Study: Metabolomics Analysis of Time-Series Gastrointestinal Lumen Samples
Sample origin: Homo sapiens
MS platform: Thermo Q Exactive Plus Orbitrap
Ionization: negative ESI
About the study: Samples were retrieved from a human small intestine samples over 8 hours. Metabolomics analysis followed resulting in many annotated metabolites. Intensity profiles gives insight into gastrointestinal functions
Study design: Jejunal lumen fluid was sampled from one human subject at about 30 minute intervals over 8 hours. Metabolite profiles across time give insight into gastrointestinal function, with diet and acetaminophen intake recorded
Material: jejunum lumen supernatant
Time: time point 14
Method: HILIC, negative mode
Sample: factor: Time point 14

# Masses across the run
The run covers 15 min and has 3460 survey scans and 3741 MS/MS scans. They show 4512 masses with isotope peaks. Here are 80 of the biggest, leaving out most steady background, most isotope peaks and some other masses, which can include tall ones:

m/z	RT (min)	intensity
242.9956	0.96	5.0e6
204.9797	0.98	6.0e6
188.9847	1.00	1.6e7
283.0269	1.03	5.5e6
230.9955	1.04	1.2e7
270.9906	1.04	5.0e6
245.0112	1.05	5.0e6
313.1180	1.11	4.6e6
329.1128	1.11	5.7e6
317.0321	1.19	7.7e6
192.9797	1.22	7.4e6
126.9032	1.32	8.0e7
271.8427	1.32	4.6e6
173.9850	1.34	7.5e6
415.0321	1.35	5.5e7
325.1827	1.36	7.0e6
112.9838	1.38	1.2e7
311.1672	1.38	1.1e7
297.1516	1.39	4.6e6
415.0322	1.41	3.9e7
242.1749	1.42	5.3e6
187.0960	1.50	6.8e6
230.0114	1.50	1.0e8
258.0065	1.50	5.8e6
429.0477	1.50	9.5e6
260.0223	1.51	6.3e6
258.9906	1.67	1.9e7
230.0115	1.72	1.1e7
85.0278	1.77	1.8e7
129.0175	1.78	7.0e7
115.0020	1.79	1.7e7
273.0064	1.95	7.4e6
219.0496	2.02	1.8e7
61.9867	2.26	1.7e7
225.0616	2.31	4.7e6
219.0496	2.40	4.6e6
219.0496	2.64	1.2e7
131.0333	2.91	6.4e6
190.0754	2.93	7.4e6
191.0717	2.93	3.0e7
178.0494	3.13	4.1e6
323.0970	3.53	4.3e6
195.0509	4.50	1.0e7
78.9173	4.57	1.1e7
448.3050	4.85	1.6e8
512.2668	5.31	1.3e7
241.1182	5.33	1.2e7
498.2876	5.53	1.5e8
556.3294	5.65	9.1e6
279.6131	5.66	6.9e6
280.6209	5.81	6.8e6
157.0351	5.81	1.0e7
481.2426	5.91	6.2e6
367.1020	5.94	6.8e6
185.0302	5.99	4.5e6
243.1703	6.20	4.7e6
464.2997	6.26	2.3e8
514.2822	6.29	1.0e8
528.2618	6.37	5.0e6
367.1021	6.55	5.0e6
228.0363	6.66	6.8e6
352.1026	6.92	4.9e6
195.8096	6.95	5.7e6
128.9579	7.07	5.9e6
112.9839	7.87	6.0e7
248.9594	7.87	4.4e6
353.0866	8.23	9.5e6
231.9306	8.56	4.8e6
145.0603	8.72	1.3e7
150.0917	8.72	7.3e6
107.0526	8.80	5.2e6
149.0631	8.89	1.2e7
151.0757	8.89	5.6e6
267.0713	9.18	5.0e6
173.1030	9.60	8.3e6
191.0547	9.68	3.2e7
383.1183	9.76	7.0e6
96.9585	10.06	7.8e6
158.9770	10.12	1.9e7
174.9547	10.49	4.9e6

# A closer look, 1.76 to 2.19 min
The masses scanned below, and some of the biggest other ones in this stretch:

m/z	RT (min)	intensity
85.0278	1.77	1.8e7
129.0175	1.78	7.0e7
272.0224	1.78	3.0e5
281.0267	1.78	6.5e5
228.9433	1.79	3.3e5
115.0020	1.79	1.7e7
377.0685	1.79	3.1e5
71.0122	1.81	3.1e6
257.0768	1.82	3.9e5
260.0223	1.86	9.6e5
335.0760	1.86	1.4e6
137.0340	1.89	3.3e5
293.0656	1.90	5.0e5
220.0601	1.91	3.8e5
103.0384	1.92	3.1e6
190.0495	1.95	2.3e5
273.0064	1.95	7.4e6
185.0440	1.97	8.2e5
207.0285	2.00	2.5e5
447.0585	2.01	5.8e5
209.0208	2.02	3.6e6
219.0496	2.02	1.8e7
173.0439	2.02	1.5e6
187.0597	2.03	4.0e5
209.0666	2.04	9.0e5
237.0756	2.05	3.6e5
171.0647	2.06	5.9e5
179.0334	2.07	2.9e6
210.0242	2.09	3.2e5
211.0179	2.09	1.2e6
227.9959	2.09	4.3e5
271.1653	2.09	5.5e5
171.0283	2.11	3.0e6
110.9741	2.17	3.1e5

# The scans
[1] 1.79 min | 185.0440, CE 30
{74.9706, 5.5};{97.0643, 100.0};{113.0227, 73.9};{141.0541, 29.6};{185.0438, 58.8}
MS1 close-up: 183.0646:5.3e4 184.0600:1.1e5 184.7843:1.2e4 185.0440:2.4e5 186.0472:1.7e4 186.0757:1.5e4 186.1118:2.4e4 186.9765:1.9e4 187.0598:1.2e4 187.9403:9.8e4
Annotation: C8H9O5-; most likely C8H10O5 as [M-H]-. No structure assigned.
Candidates for C8H10O5 [M-H]-, with the chance of each:
3-(2,6-dioxooxan-3-yl)propanoic acid, O=C(O)CCC1CCC(=O)OC1=O (0.09)
7-oxabicyclo[4.1.0]heptane-1,6-dicarboxylic acid, O=C(O)C12CCCCC1(C(=O)O)O2 (0.04)
other (0.87)
Annotated peaks:
97.0643 = C6H9O- (loss of C2O4)
113.0227 = C5H5O3- (loss of C3H4O2)
141.0541 = C7H9O3- (loss of CO2)
185.0438 = C8H9O5- (precursor)

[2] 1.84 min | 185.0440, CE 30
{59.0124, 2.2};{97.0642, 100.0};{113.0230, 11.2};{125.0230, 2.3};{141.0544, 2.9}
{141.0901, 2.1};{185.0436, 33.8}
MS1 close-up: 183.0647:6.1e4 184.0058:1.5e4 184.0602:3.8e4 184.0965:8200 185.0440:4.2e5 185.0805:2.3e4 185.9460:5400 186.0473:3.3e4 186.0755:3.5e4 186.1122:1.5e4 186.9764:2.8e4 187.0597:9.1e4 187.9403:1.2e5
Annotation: C8H9O5-; most likely C8H10O5 as [M-H]-. No structure assigned.
Candidates for C8H10O5 [M-H]-, with the chance of each:
3-(2,6-dioxooxan-3-yl)propanoic acid, O=C(O)CCC1CCC(=O)OC1=O (0.09)
7-oxabicyclo[4.1.0]heptane-1,6-dicarboxylic acid, O=C(O)C12CCCCC1(C(=O)O)O2 (0.04)
other (0.87)
Annotated peaks:
97.0642 = C6H9O- (loss of C2O4)
113.0230 = C5H5O3- (loss of C3H4O2)
185.0436 = C8H9O5- (precursor)

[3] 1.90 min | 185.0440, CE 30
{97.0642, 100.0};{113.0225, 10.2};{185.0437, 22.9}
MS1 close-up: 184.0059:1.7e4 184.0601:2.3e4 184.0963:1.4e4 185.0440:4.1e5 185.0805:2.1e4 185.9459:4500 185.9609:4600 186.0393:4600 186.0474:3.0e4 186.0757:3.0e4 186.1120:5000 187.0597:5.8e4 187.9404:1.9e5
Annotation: C8H9O5-; most likely C8H10O5 as [M-H]-. No structure assigned.
Candidates for C8H10O5 [M-H]-, with the chance of each:
3-(2,6-dioxooxan-3-yl)propanoic acid, O=C(O)CCC1CCC(=O)OC1=O (0.09)
7-oxabicyclo[4.1.0]heptane-1,6-dicarboxylic acid, O=C(O)C12CCCCC1(C(=O)O)O2 (0.04)
other (0.87)
Annotated peaks:
97.0642 = C6H9O- (loss of C2O4)
113.0225 = C5H5O3- (loss of C3H4O2)
185.0437 = C8H9O5- (precursor)

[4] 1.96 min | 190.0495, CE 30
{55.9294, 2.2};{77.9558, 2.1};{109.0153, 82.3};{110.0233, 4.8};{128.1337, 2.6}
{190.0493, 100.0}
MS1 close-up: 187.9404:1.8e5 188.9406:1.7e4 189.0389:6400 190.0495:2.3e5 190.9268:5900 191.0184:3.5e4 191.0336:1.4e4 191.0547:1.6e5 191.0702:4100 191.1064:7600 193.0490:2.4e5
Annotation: Low-mass fragments fit 110.0233 C5H4NO2-.

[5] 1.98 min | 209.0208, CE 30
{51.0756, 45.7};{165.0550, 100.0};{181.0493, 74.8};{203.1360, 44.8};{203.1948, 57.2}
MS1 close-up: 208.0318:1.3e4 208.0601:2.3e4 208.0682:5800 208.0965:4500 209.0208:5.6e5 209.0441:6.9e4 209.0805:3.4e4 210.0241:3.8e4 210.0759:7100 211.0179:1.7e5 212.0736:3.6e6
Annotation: Tentative composition C7H10ClO5-. This ion alone may not settle the call.

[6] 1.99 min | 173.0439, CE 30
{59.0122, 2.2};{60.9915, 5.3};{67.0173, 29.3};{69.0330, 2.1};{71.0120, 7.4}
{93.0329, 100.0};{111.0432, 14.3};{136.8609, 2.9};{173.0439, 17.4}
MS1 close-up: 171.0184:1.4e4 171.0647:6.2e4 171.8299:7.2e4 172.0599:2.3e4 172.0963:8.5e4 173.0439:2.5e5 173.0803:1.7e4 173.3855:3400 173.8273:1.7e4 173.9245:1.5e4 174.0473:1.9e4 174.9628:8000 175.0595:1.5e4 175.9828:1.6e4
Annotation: Appears at about the same time as scan 5, and the two masses fit one molecule, C7H10O5, as [M+Cl]- there and [M-H]- here. Tentatively shikimic acid, O=C(O)C1=CC(O)C(O)C(O)C1 (C7H10O5, [M-H]-).
Candidates for C7H10O5 [M-H]-, with the chance of each:
shikimic acid, O=C(O)C1=CC(O)C(O)C(O)C1 (0.54)
4,5,6-trihydroxycyclohex-2-ene-1-carboxylic acid, O=C(O)C1C=CC(O)C(O)C1O (0.08)
other (0.38)
Annotated peaks:
60.9915 = CHO3-
67.0173 = C4H3O-
93.0329 = C6H5O- (loss of CH4O4)
111.0432 = C6H7O2- (loss of CH2O3)
173.0439 = C7H9O5- (precursor)

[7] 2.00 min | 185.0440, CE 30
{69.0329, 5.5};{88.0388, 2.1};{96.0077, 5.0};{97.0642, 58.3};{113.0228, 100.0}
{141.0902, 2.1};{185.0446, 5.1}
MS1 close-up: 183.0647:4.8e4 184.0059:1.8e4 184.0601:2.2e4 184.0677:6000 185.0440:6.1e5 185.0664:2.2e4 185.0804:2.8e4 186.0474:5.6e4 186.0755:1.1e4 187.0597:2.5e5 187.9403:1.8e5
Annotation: C8H9O5-; most likely C8H10O5 as [M-H]-. No structure assigned.
Candidates for C8H10O5 [M-H]-, with the chance of each:
3-(2,6-dioxooxan-3-yl)propanoic acid, O=C(O)CCC1CCC(=O)OC1=O (0.16)
other (0.84)
Annotated peaks:
69.0329 = C4H5O-
97.0642 = C6H9O- (loss of C2O4)
113.0228 = C5H5O3- (loss of C3H4O2)
185.0446 = C8H9O5- (precursor)

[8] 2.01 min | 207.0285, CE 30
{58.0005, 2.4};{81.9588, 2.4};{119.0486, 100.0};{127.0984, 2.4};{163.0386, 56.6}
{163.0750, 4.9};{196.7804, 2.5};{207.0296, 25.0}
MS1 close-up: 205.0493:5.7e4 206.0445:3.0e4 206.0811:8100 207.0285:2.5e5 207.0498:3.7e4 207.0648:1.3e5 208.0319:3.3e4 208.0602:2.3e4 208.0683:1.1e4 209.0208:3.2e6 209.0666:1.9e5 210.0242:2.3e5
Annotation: C10H7O5-; most likely C10H8O5 as [M-H]-. No structure assigned.
Candidates for C10H8O5 [M-H]-, with the chance of each:
5-[(E)-2-carboxyethenyl]-2-hydroxybenzoic acid, O=C(O)C=Cc1ccc(O)c(C(=O)O)c1 (0.04)
4-(2-carboxyethenyl)-2-hydroxybenzoic acid, O=C(O)C=Cc1ccc(C(=O)O)c(O)c1 (0.03)
2-(4-hydroxy-3-oxo-1H-2-benzofuran-1-yl)acetic acid, O=C(O)CC1OC(=O)c2c(O)cccc21 (0.03)
other (0.90)
Annotated peaks:
119.0486 = C8H7O- (loss of C2O4)
163.0386 = C9H7O3- (loss of CO2)
207.0296 = C10H7O5- (precursor)

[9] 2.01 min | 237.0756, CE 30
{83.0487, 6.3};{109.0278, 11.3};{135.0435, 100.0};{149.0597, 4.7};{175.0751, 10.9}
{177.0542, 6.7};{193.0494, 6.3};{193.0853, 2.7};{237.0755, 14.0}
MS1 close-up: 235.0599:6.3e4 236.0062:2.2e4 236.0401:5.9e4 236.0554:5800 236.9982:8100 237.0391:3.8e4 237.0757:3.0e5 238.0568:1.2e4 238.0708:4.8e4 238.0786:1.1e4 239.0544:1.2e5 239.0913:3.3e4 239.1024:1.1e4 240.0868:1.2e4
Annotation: C12H13O5-; most likely C12H14O5 as [M-H]-. No structure assigned.
Annotated peaks:
83.0487 = C5H7O-
109.0278 = C6H5O2-
135.0435 = C8H7O2-
149.0597 = C9H9O2- (loss of C3H4O3)
175.0751 = C11H11O2- (loss of CH2O3)
177.0542 = C10H9O3- (loss of C2H4O2)
193.0494 = C10H9O4- (loss of C2H4O)
237.0755 = C12H13O5- (precursor)

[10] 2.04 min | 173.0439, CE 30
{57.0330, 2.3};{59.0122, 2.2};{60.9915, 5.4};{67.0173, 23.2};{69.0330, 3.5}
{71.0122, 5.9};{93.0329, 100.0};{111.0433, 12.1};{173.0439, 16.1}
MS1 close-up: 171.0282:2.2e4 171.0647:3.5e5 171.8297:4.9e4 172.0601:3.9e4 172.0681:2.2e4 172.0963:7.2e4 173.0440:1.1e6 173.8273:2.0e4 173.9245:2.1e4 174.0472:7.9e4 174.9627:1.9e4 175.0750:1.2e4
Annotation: Appears at about the same time as scan 5, and the two masses fit one molecule, C7H10O5, as [M+Cl]- there and [M-H]- here. [M-H]- of C7H10O5. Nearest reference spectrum shikimic acid, O=C(O)C1=CC(O)C(O)C(O)C1; the fit is partial, so an isomer is as likely. Compound class: Organic oxygen compounds > Organooxygen compounds.
Annotated peaks:
57.0330 = C3H5O-
69.0330 = C4H5O-
71.0122 = C3H3O2-
93.0329 = C6H5O- (loss of CH4O4)
111.0433 = C6H7O2- (loss of CH2O3)
173.0439 = C7H9O5- (precursor)

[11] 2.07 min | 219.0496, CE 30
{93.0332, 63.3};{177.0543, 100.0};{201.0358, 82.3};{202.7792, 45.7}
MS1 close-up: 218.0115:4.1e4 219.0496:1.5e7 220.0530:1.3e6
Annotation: Elutes with scan 6, and the two masses fit one molecule, C7H10O5, as [M-H]- there and [M+HCOO]- here. The ion is then C8H11O7-.

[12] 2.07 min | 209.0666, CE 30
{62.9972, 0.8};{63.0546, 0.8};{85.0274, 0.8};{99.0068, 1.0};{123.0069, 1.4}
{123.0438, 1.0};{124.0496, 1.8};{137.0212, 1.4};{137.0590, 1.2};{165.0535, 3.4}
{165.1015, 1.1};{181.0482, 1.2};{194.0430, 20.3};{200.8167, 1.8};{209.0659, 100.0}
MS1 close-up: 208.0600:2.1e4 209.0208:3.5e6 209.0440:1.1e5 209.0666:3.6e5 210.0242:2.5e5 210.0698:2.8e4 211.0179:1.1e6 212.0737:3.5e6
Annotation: Likely 1,3,7-trimethyluric acid, Cn1c(=O)c2c(nc(O)n2C)n(C)c1=O (C8H10N4O3, [M-H]-). The spectrum may be mixed.
Candidates for C8H10N4O3 [M-H]-, with the chance of each:
1,3,7-trimethyluric acid, Cn1c(=O)c2c(nc(O)n2C)n(C)c1=O (0.72)
1,7,9-trimethyl-3H-purine-2,6,8-trione, Cn1c(=O)[nH]c2c(c1=O)n(C)c(=O)n2C (0.04)
1,3,9-trimethyluric acid, Cn1c(=O)c2[nH]c(=O)n(C)c2n(C)c1=O (0.03)
other (0.21)
Annotated peaks:
99.0068 = C4H3O3-
124.0496 = C5H6N3O- (loss of C3H3NO2)
165.0535 = C7H7N3O2-•
194.0430 = C7H6N4O3-•
209.0659 = C8H9N4O3- (precursor)

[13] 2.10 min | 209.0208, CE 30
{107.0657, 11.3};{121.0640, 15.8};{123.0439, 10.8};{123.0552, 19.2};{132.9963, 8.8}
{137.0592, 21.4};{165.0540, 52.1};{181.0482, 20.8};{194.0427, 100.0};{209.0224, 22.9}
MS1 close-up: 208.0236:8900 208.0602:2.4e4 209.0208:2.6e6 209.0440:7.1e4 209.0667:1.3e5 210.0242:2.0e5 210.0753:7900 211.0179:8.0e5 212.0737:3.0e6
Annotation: Appears at about the same time as scan 6, and the two masses fit one molecule, C7H10O5, as [M-H]- there and [M+Cl]- here. That would make the ion C7H10ClO5-.

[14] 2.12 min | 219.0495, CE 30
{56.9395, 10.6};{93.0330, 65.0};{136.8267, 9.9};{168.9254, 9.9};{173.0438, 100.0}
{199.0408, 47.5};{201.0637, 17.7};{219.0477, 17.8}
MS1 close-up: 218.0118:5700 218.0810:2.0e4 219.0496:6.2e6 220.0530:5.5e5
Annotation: Elutes with scan 6, and the two masses fit one molecule, C7H10O5, as [M-H]- there and [M+HCOO]- here. So this ion is probably C8H11O7-.
Annotated peaks:
93.0330 = C6H5O-
173.0438 = C7H9O5- (loss of CH2O2)
219.0477 = C8H11O7- (precursor)

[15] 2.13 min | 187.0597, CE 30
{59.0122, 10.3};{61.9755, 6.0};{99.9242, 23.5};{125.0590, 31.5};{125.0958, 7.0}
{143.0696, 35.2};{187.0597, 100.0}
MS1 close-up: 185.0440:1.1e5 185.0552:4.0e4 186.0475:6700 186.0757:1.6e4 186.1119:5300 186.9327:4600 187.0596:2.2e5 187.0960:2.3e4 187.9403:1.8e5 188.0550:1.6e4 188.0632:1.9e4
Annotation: C8H11O5-; most likely C8H12O5 as [M-H]-. No structure assigned. A better scan would help confirm this.
Annotated peaks:
125.0590 = C7H9O2- (loss of CH2O3)
143.0696 = C7H11O3- (loss of CO2)
187.0597 = C8H11O5- (precursor)

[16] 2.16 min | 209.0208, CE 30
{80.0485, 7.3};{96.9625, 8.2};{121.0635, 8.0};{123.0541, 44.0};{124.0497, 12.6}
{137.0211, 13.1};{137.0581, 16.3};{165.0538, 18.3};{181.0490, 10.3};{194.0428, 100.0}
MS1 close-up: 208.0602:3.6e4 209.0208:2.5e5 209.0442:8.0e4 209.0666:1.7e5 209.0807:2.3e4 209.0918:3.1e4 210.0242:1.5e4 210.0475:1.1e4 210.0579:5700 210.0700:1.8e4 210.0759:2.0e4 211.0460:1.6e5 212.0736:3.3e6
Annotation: Comes out with scan 6, and the two masses fit one molecule, C7H10O5, as [M-H]- there and [M+Cl]- here. The ion is then C7H10ClO5-.

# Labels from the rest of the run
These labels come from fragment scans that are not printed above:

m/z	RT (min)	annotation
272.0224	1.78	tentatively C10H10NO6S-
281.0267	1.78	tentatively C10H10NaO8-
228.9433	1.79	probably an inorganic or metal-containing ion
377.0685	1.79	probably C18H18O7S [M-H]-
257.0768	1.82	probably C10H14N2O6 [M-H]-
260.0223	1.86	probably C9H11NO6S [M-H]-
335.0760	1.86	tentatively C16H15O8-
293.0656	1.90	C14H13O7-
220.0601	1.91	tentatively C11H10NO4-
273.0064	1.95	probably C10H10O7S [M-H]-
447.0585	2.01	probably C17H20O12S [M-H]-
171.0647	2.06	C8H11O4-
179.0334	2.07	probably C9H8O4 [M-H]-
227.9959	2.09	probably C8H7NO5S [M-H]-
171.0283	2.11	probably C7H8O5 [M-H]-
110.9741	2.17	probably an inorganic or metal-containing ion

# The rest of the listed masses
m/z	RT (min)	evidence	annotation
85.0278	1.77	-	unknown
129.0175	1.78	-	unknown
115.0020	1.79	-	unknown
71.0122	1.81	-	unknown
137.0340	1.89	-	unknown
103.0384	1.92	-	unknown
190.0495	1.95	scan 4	unknown
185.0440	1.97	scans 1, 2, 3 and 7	probably C8H10O5 [M-H]-
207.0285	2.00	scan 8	probably C10H8O5 [M-H]-
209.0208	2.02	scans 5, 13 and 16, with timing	probably [M+Cl]- of the molecule that gives 173.0439 (tentatively shikimic acid)
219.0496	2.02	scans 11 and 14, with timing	probably [M+HCOO]- of the molecule that gives 173.0439 (tentatively shikimic acid)
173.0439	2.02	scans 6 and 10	tentatively shikimic acid, C7H10O5 [M-H]-
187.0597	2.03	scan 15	probably C8H12O5 [M-H]-
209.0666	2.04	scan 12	likely 1,3,7-trimethyluric acid, C8H10N4O3 [M-H]- (the spectrum may be mixed)
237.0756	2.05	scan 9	probably C12H14O5 [M-H]-
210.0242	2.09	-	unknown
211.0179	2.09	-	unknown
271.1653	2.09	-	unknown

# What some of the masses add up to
- At 2.02 min, 3 masses probably come from one molecule, tentatively shikimic acid (C7H10O5): 173.0439 [M-H]-, 219.0496 [M+HCOO]- and 209.0208 [M+Cl]-.